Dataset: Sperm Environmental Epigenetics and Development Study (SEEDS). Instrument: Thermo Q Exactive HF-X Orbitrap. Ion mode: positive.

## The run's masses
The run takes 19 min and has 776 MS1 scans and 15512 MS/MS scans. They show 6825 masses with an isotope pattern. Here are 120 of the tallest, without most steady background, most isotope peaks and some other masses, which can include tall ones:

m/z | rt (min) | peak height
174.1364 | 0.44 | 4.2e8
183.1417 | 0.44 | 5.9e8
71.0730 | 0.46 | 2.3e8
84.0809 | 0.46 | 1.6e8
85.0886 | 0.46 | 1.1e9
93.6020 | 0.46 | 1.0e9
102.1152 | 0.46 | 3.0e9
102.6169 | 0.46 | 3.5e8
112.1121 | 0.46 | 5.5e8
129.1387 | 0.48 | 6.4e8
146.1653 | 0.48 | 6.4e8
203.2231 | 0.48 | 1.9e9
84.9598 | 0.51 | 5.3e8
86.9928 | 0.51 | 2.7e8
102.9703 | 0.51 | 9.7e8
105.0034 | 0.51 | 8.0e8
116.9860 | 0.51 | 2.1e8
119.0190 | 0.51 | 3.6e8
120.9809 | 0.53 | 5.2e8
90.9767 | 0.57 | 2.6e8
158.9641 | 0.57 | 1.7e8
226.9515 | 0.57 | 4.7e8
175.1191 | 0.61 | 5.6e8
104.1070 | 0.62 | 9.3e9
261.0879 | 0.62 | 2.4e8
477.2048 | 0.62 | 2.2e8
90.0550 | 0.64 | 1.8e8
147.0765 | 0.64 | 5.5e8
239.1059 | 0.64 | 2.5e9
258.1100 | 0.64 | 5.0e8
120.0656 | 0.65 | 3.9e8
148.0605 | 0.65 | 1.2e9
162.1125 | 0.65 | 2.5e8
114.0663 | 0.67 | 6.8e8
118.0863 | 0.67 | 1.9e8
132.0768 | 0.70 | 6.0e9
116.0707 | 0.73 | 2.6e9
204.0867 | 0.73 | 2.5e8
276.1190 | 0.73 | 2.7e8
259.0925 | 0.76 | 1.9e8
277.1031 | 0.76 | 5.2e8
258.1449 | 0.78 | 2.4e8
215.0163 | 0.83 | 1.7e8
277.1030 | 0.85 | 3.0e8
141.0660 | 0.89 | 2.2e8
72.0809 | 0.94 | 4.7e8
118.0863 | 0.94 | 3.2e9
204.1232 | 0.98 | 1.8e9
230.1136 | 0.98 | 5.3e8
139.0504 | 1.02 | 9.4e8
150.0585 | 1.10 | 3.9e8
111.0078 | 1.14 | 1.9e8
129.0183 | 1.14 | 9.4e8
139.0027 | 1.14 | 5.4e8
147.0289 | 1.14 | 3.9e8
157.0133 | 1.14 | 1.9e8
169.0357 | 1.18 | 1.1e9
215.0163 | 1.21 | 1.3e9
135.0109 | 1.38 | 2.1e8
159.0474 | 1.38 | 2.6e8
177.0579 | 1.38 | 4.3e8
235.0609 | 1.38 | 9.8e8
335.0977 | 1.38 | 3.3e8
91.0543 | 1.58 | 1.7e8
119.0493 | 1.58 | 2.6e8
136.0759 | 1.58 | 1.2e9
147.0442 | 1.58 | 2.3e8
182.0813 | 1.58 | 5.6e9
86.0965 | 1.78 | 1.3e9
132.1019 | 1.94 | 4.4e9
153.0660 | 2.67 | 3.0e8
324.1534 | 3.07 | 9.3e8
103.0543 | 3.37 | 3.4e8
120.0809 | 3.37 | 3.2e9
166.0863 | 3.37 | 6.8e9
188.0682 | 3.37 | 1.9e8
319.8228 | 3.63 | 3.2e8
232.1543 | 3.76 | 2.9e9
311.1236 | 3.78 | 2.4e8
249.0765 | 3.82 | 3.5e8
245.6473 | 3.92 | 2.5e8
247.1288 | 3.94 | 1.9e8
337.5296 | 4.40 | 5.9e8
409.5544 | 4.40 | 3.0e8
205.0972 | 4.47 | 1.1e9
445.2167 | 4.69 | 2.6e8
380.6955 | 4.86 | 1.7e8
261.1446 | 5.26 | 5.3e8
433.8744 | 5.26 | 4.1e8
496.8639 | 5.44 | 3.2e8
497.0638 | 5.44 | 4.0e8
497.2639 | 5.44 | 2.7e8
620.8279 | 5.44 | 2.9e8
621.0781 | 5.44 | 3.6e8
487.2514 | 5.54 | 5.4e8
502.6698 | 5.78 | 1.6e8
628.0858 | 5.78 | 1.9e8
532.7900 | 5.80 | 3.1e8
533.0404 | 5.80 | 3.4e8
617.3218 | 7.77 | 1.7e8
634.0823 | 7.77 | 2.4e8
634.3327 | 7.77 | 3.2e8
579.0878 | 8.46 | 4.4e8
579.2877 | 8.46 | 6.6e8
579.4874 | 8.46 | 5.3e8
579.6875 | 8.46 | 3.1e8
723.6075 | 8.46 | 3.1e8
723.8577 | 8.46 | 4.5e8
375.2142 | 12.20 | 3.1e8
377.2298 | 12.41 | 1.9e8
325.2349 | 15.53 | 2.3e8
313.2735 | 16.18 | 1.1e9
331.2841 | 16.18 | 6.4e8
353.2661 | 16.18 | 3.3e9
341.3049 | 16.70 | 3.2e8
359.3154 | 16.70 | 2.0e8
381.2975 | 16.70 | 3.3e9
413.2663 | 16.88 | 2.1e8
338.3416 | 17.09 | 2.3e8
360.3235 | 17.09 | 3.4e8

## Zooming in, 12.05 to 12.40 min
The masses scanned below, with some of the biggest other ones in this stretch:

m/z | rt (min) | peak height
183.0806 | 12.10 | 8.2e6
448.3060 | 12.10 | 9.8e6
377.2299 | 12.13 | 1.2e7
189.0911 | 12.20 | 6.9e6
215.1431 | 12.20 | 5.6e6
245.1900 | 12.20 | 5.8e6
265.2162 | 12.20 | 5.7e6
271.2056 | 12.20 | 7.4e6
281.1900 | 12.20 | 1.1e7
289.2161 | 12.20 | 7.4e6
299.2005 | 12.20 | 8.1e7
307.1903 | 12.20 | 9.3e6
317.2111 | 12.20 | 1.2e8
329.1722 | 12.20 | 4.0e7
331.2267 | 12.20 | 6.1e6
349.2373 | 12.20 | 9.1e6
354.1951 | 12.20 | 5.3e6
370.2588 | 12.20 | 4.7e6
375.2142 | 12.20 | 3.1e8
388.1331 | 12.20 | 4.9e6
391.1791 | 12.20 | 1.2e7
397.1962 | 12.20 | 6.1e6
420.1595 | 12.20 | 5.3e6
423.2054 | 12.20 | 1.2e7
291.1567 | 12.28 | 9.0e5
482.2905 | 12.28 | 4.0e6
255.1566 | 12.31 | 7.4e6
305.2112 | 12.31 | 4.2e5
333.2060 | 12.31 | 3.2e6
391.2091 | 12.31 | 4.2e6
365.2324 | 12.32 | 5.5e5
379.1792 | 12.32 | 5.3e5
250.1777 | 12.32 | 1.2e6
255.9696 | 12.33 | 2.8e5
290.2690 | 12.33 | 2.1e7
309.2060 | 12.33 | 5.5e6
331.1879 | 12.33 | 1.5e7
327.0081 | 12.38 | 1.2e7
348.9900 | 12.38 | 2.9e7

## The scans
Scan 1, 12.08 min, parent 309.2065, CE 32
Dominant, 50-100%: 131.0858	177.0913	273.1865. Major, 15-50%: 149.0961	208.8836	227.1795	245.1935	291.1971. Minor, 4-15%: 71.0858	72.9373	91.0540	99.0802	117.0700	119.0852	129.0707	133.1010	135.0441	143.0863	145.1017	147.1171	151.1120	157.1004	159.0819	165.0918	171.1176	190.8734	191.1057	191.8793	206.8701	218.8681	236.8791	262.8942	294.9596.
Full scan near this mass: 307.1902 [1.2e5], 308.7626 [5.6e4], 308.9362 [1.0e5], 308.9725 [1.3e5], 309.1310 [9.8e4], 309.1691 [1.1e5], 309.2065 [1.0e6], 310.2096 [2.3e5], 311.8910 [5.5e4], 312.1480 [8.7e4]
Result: Losses from the precursor: H2O to 291.1971, 2 H2O to 273.1865. Low-mass fragments fit 151.1120 C10H15O+, 149.0961 C10H13O+, 147.1171 C11H15+, 145.1017 C11H13+, 133.1010 C10H13+, 131.0858 C10H11+, 119.0852 C9H11+, 117.0700 C9H9+, 99.0802 C6H11O+, 91.0540 C7H7+, 71.0858 C5H11+.

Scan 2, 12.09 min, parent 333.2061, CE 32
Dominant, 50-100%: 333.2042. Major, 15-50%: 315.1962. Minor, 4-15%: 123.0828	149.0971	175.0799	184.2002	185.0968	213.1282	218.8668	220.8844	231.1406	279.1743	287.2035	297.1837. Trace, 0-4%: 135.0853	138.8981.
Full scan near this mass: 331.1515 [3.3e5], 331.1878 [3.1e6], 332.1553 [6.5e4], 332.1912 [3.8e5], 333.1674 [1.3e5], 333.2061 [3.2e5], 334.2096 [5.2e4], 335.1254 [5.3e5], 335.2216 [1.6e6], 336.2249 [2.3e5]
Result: Losses from the precursor: H2O to 315.1962, 3 H2O to 279.1743.

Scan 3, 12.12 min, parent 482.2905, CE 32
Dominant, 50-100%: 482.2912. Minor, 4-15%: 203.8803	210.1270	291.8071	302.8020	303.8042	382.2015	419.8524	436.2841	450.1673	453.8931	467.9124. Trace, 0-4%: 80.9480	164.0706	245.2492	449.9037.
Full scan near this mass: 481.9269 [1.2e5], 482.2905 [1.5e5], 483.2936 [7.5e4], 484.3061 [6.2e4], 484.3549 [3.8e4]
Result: Ion formula C29H40NO5+; adduct and structure open. A better scan would help confirm this.

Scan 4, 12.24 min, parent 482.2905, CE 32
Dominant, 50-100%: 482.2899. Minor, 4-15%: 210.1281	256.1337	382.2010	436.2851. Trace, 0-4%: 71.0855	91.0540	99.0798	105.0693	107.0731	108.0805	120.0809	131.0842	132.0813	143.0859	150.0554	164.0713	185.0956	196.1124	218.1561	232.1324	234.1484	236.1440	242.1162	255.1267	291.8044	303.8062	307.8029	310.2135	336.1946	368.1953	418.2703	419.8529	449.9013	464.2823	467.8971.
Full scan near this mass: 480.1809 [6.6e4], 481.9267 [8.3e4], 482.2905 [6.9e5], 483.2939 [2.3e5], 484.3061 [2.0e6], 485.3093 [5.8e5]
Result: Ion formula C29H40NO5+; adduct and structure open. Estimated probability 0.98.
Peak assignments:
482.2899 = precursor
436.2851 = C28H38NO3+ loss of CH2O2
382.2010 = C23H28NO4+
256.1337 = C16H18NO2+
236.1440 = C17H18N+
234.1484 = C14H20NO2+
210.1281 = C15H16N+
196.1124 = C14H14N+
185.0956 = C13H13O+
164.0713 = C9H10NO2+
150.0554 = C8H8NO2+
143.0859 = C11H11+
132.0813 = C9H10N+
120.0809 = C8H10N+
108.0805 = C7H10N+
105.0693 = C8H9+
99.0798 = C6H11O+
91.0540 = C7H7+
71.0855 = C5H11+

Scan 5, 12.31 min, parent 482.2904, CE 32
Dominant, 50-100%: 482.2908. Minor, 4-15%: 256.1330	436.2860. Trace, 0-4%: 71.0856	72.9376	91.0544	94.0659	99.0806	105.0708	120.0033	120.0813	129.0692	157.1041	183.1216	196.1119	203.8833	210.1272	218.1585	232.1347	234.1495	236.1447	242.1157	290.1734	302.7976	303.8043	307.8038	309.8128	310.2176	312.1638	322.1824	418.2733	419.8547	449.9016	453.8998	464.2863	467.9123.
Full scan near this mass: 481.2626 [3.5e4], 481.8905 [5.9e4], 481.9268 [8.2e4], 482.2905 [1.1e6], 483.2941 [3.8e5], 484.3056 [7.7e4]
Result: Ion formula C29H40NO5+; adduct and structure open. Estimated probability 0.98.
Peak assignments:
482.2908 = precursor
436.2860 = C28H38NO3+ loss of CH2O2
418.2733 = C28H36NO2+ loss of CH2O2 + H2O
310.2176 = C21H28NO+
256.1330 = C16H18NO2+
242.1157 = C12H18O5+•
234.1495 = C14H20NO2+
210.1272 = C15H16N+
196.1119 = C14H14N+
129.0692 = C10H9+
120.0813 = C8H10N+
105.0708 = C8H9+
99.0806 = C6H11O+
94.0659 = C6H8N+
91.0544 = C7H7+
71.0856 = C5H11+

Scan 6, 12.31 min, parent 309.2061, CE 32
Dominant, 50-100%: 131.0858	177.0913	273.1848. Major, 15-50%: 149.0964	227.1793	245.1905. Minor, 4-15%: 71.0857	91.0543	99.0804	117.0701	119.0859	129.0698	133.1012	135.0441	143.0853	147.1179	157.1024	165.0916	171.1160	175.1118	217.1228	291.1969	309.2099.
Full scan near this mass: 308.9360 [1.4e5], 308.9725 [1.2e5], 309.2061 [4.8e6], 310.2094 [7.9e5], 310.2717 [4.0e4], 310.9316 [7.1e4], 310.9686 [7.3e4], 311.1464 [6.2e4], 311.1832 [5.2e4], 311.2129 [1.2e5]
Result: Ion formula C18H29O4+; adduct and structure open. Estimated probability 0.99.
Peak assignments:
309.2099 = precursor
273.1848 = C18H25O2+ loss of 2 H2O
245.1905 = C17H25O+ loss of CH2O2 + H2O
227.1793 = C17H23+
177.0913 = C11H13O2+
175.1118 = C12H15O+
165.0916 = C10H13O2+
149.0964 = C10H13O+
147.1179 = C11H15+
143.0853 = C11H11+
135.0441 = C8H7O2+
133.1012 = C10H13+
131.0858 = C10H11+
129.0698 = C10H9+
119.0859 = C9H11+
117.0701 = C9H9+
99.0804 = C6H11O+
91.0543 = C7H7+
71.0857 = C5H11+

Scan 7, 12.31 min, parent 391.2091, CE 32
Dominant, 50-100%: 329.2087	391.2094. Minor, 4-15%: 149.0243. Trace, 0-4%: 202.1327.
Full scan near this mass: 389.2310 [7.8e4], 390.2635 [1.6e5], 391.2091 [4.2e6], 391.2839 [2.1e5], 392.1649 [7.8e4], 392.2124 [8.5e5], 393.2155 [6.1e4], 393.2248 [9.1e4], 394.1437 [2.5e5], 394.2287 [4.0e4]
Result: Likely formula C20H32O6 ([M+Na]+, ion C20H32NaO6+). Estimated probability 0.78.
Peak assignments:
391.2094 = precursor
329.2087 = C19H30NaO3+ loss of CH2O3
149.0243 = C8H5O3+

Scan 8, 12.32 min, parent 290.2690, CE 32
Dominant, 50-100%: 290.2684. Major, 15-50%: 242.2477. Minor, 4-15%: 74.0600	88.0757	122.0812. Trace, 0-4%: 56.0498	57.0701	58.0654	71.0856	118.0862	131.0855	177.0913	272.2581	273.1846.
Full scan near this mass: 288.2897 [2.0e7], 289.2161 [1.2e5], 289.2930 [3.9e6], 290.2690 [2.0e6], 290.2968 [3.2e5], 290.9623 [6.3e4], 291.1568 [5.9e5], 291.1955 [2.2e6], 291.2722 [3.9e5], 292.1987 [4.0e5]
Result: Ion formula C16H36NO3+; adduct and structure open. Estimated probability 0.99.
Peak assignments:
290.2684 = precursor
272.2581 = C16H34NO2+ loss of H2O
242.2477 = C15H32NO+ loss of CH4O2
122.0812 = C4H12NO3+
118.0862 = C5H12NO2+
88.0757 = C4H10NO+
74.0600 = C3H8NO+
71.0856 = C5H11+
58.0654 = C3H8N+
57.0701 = C4H9+
56.0498 = C3H6N+

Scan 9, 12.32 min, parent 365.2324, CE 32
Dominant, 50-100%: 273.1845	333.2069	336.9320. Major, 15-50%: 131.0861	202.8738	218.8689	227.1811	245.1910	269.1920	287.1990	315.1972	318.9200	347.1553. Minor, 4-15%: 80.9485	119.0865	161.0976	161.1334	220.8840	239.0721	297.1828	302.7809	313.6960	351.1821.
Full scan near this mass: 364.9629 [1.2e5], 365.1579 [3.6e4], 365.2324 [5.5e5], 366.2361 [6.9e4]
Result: Best ion formula, uncertain: C21H33O5+. Another ion of the same compound would help confirm this.

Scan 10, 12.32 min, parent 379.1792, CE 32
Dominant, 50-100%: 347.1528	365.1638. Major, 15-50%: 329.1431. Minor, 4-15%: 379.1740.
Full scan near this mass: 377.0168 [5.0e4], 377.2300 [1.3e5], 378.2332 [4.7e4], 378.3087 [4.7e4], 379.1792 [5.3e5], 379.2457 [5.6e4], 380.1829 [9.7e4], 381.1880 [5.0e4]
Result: Losses from the precursor: CH4O to 347.1528. Formula candidates: C17H31O7S+ 0.12.

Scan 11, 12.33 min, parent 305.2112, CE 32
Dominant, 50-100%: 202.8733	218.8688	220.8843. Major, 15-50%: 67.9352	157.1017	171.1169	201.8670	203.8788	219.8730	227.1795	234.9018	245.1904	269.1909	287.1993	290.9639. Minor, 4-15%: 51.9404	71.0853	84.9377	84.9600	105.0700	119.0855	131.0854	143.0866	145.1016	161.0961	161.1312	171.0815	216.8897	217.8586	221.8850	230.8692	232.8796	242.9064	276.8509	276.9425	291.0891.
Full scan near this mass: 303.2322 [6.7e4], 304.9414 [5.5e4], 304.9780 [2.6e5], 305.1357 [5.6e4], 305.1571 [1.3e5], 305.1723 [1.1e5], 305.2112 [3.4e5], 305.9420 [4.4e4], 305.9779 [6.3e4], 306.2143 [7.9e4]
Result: Ion formula C19H29O3+; adduct and structure open. A better scan would help confirm this. Much of the strong signal is not assigned to this ion. The spectrum may be mixed.

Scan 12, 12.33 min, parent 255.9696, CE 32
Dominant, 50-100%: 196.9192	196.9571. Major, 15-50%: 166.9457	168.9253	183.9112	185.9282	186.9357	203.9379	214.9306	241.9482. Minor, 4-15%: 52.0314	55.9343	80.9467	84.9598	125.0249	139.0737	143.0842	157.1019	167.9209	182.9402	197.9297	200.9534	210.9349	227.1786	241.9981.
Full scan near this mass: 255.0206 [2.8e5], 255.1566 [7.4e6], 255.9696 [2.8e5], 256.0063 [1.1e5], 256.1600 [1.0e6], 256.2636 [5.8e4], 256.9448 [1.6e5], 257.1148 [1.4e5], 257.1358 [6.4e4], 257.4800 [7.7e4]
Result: Reads as inorganic or metal-containing ion. Estimated probability 0.80. The spectrum may be mixed.

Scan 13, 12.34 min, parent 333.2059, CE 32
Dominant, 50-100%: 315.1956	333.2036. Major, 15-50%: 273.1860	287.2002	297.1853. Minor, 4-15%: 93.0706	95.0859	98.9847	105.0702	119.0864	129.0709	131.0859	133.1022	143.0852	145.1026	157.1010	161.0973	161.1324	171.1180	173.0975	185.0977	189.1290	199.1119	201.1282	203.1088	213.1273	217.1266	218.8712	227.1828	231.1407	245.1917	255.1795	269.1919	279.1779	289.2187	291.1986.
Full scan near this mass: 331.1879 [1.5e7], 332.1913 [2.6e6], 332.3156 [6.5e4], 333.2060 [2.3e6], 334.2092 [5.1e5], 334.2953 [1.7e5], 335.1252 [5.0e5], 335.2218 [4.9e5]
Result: Losses from the precursor: H2O to 315.1956, 2 H2O to 297.1853, CH2O2 to 287.2002, C2H4O2 to 273.1860. Formula candidates: C20H29O4+ 0.96. The first would be C20H28O4 as [M+H]+. Assuming C20H29O4+: peaks explained: 315.1956 C20H27O3+, 297.1853 C20H25O2+, 287.2002 C19H27O2+, 273.1860 C18H25O2+, 213.1273 C15H17O+, 201.1282 C14H17O+, 199.1119 C14H15O+, 161.1324 C12H17+, 157.1010 C12H13+, 143.0852 C11H11+, 133.1022 C10H13+, 131.0859 C10H11+, 129.0709 C10H9+, 119.0864 C9H11+, 105.0702 C8H9+, 95.0859 C7H11+, 93.0706 C7H9+. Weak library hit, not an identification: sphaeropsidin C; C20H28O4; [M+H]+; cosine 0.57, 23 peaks.

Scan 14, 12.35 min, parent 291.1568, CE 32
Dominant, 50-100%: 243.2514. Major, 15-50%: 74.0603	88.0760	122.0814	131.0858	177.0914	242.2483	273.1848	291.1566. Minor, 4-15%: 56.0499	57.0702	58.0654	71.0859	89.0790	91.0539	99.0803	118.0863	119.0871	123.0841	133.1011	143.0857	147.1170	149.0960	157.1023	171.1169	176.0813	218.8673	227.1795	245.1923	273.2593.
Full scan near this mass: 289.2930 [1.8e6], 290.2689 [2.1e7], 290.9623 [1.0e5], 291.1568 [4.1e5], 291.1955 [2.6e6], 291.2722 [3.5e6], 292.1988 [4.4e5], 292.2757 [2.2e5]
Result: Best ion formula, uncertain: C15H24NaO4+. A better scan would help confirm this. The spectrum may be mixed.

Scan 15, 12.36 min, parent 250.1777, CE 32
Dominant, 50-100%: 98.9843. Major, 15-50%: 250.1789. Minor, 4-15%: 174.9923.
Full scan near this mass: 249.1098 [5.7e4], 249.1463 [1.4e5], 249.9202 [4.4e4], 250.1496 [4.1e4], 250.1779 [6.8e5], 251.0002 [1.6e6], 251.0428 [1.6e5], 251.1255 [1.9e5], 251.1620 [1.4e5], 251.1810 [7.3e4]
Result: Ion formula C13H25NNaO2+; adduct and structure open. Another ion of the same compound would help confirm this.

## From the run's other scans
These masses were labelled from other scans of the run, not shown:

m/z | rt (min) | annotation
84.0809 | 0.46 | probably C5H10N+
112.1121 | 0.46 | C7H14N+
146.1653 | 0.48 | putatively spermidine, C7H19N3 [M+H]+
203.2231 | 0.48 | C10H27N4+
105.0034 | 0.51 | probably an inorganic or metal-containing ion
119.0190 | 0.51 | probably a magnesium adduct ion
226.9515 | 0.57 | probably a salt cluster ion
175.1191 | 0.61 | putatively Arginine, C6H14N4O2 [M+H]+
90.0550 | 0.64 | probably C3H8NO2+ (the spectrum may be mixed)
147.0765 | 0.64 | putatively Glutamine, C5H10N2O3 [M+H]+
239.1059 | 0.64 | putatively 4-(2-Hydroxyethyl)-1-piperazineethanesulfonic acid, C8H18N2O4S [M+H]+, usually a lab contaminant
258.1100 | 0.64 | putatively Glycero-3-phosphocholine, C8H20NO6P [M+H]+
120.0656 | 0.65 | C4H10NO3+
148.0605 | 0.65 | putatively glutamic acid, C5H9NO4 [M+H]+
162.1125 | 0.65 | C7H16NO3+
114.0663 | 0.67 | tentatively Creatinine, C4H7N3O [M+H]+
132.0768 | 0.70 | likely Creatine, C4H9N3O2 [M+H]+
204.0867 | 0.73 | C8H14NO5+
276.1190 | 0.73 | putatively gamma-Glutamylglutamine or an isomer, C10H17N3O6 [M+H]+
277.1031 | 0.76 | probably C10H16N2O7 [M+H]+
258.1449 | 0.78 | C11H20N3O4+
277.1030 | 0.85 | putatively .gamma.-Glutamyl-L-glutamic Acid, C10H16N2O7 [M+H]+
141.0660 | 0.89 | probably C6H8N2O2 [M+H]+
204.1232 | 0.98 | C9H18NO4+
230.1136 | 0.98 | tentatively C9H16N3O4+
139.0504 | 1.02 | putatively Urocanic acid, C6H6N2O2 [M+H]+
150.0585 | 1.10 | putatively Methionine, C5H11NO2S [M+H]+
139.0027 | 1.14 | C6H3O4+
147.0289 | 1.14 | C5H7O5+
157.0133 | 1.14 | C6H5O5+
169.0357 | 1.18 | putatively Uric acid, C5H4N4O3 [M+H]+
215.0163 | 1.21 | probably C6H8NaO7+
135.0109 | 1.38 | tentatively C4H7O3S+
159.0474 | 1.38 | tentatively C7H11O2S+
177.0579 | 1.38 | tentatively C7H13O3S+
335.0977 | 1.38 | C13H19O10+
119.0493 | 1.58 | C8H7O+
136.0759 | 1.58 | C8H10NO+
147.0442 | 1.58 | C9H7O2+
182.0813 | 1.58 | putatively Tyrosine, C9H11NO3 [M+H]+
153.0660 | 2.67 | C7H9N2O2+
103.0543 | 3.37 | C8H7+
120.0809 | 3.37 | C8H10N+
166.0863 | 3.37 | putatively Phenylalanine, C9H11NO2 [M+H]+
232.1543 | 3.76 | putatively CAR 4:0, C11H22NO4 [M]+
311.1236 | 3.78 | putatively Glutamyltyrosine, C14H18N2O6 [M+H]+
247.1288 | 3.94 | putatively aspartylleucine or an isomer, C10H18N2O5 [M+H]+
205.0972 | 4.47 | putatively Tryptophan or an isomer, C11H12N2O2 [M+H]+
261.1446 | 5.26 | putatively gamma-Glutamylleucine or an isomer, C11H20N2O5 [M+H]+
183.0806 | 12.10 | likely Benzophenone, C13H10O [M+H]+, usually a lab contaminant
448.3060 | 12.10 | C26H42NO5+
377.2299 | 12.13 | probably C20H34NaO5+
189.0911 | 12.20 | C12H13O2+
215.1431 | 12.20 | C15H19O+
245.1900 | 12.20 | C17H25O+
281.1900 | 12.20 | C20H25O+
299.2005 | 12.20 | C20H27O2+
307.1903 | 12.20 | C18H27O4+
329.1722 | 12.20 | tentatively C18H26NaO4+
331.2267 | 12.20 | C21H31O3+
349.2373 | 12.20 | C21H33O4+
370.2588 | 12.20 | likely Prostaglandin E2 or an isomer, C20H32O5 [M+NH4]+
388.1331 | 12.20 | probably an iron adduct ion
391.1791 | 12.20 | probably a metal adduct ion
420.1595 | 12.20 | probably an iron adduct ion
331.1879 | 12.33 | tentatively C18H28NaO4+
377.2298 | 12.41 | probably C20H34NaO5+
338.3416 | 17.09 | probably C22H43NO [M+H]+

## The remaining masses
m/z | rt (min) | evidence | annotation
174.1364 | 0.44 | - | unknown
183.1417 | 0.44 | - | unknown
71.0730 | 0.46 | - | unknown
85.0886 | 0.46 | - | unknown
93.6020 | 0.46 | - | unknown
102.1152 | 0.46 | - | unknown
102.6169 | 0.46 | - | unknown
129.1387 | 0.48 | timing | probably [M+H-NH3]+ of the molecule that gives 146.1653 (putatively spermidine)
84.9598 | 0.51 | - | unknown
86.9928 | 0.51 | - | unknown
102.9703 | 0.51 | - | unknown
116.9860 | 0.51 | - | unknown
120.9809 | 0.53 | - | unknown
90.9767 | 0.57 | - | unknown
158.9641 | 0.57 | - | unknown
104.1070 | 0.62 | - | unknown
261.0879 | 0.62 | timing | probably [M+Na]+ of the molecule that gives 239.1059 (C8H18N2O4S), usually a lab contaminant
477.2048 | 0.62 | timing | probably [2M+H]+ of the molecule that gives 239.1059 (C8H18N2O4S), usually a lab contaminant
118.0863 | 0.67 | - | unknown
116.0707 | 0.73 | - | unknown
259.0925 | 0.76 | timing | probably [M+H-H2O]+ of the molecule that gives 277.1031 (C10H16N2O7)
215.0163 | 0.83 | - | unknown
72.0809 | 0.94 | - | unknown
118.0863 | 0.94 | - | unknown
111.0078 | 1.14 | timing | probably [M+H-2H2O]+ of the molecule that gives 147.0289 (C5H6O5)
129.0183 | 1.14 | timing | probably [M+H-H2O]+ of the molecule that gives 147.0289 (C5H6O5)
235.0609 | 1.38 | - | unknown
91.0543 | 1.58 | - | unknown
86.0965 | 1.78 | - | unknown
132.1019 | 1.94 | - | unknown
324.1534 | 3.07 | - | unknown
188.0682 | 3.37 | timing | probably [M+Na]+ of the molecule that gives 166.0863 (putatively Phenylalanine)
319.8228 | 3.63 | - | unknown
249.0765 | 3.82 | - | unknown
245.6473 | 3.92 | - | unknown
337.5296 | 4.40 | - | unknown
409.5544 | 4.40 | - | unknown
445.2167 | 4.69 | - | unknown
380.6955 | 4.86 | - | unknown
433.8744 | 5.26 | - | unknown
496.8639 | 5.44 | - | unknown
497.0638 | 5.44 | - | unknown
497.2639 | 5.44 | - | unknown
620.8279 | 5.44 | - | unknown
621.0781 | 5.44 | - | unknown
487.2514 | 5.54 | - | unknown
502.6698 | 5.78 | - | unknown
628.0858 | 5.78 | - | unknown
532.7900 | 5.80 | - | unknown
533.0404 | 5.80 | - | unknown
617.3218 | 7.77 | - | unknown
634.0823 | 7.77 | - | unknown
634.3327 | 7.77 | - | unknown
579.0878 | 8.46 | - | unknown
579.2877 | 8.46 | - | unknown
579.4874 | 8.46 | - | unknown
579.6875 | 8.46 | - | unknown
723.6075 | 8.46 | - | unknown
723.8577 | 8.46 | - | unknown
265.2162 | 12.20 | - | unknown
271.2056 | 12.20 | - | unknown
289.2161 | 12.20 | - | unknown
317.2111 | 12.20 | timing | probably [M+H-2H2O]+ of the molecule that gives 370.2588 (likely Prostaglandin E2 or an isomer)
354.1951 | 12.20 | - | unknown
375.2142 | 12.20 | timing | probably [M+Na]+ of the molecule that gives 370.2588 (likely Prostaglandin E2 or an isomer)
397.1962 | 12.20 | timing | probably [M+2Na-H]+ of the molecule that gives 370.2588 (likely Prostaglandin E2 or an isomer)
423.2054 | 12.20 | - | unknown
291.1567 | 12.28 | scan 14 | tentatively C15H24NaO4+ (the spectrum may be mixed)
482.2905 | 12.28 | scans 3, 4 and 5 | probably C29H40NO5+
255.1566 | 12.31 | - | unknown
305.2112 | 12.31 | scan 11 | probably C19H29O3+ (the spectrum may be mixed)
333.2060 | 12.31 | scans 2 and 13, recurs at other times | unknown (perhaps background, or a peak's tail)
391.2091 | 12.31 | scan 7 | probably C20H32O6 [M+Na]+
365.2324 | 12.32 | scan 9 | tentatively C21H33O5+
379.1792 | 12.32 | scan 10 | unknown
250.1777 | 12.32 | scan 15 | probably C13H25NNaO2+
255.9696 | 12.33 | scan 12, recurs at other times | probably an inorganic or metal-containing ion (perhaps background, or a peak's tail)
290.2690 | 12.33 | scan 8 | C16H36NO3+
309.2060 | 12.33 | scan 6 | C18H29O4+
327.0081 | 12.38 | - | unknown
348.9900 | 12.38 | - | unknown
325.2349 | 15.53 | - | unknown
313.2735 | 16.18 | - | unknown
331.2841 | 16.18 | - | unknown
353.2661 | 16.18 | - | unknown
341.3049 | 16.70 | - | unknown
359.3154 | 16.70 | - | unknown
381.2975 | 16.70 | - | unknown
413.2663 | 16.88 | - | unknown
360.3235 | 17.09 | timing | probably [M+Na]+ of the molecule that gives 338.3416 (C22H43NO)

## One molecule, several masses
- At 0.48 min, 2 masses probably come from one molecule, putatively spermidine (C7H19N3): 146.1653 [M+H]+ and 129.1387 [M+H-NH3]+.
- At 0.64 min, 3 masses probably come from one molecule, putatively 4-(2-Hydroxyethyl)-1-piperazineethanesulfonic acid (C8H18N2O4S), usually a lab contaminant: 239.1059 [M+H]+, 261.0879 [M+Na]+ and 477.2048 [2M+H]+.
- At 0.76 min, 2 masses probably come from one molecule, C10H16N2O7: 277.1031 [M+H]+ and 259.0925 [M+H-H2O]+.
- At 1.14 min, 3 masses probably come from one molecule, C5H6O5: 147.0289 [M+H]+, 129.0183 [M+H-H2O]+ and 111.0078 [M+H-2H2O]+.
- At 3.37 min, 2 masses probably come from one molecule, putatively Phenylalanine (C9H11NO2): 166.0863 [M+H]+ and 188.0682 [M+Na]+.
- At 12.20 min, 4 masses probably come from one molecule, likely Prostaglandin E2 or an isomer (C20H32O5): 370.2588 [M+NH4]+, 375.2142 [M+Na]+, 317.2111 [M+H-2H2O]+ and 397.1962 [M+2Na-H]+.
- At 17.09 min, 2 masses probably come from one molecule, C22H43NO: 338.3416 [M+H]+ and 360.3235 [M+Na]+.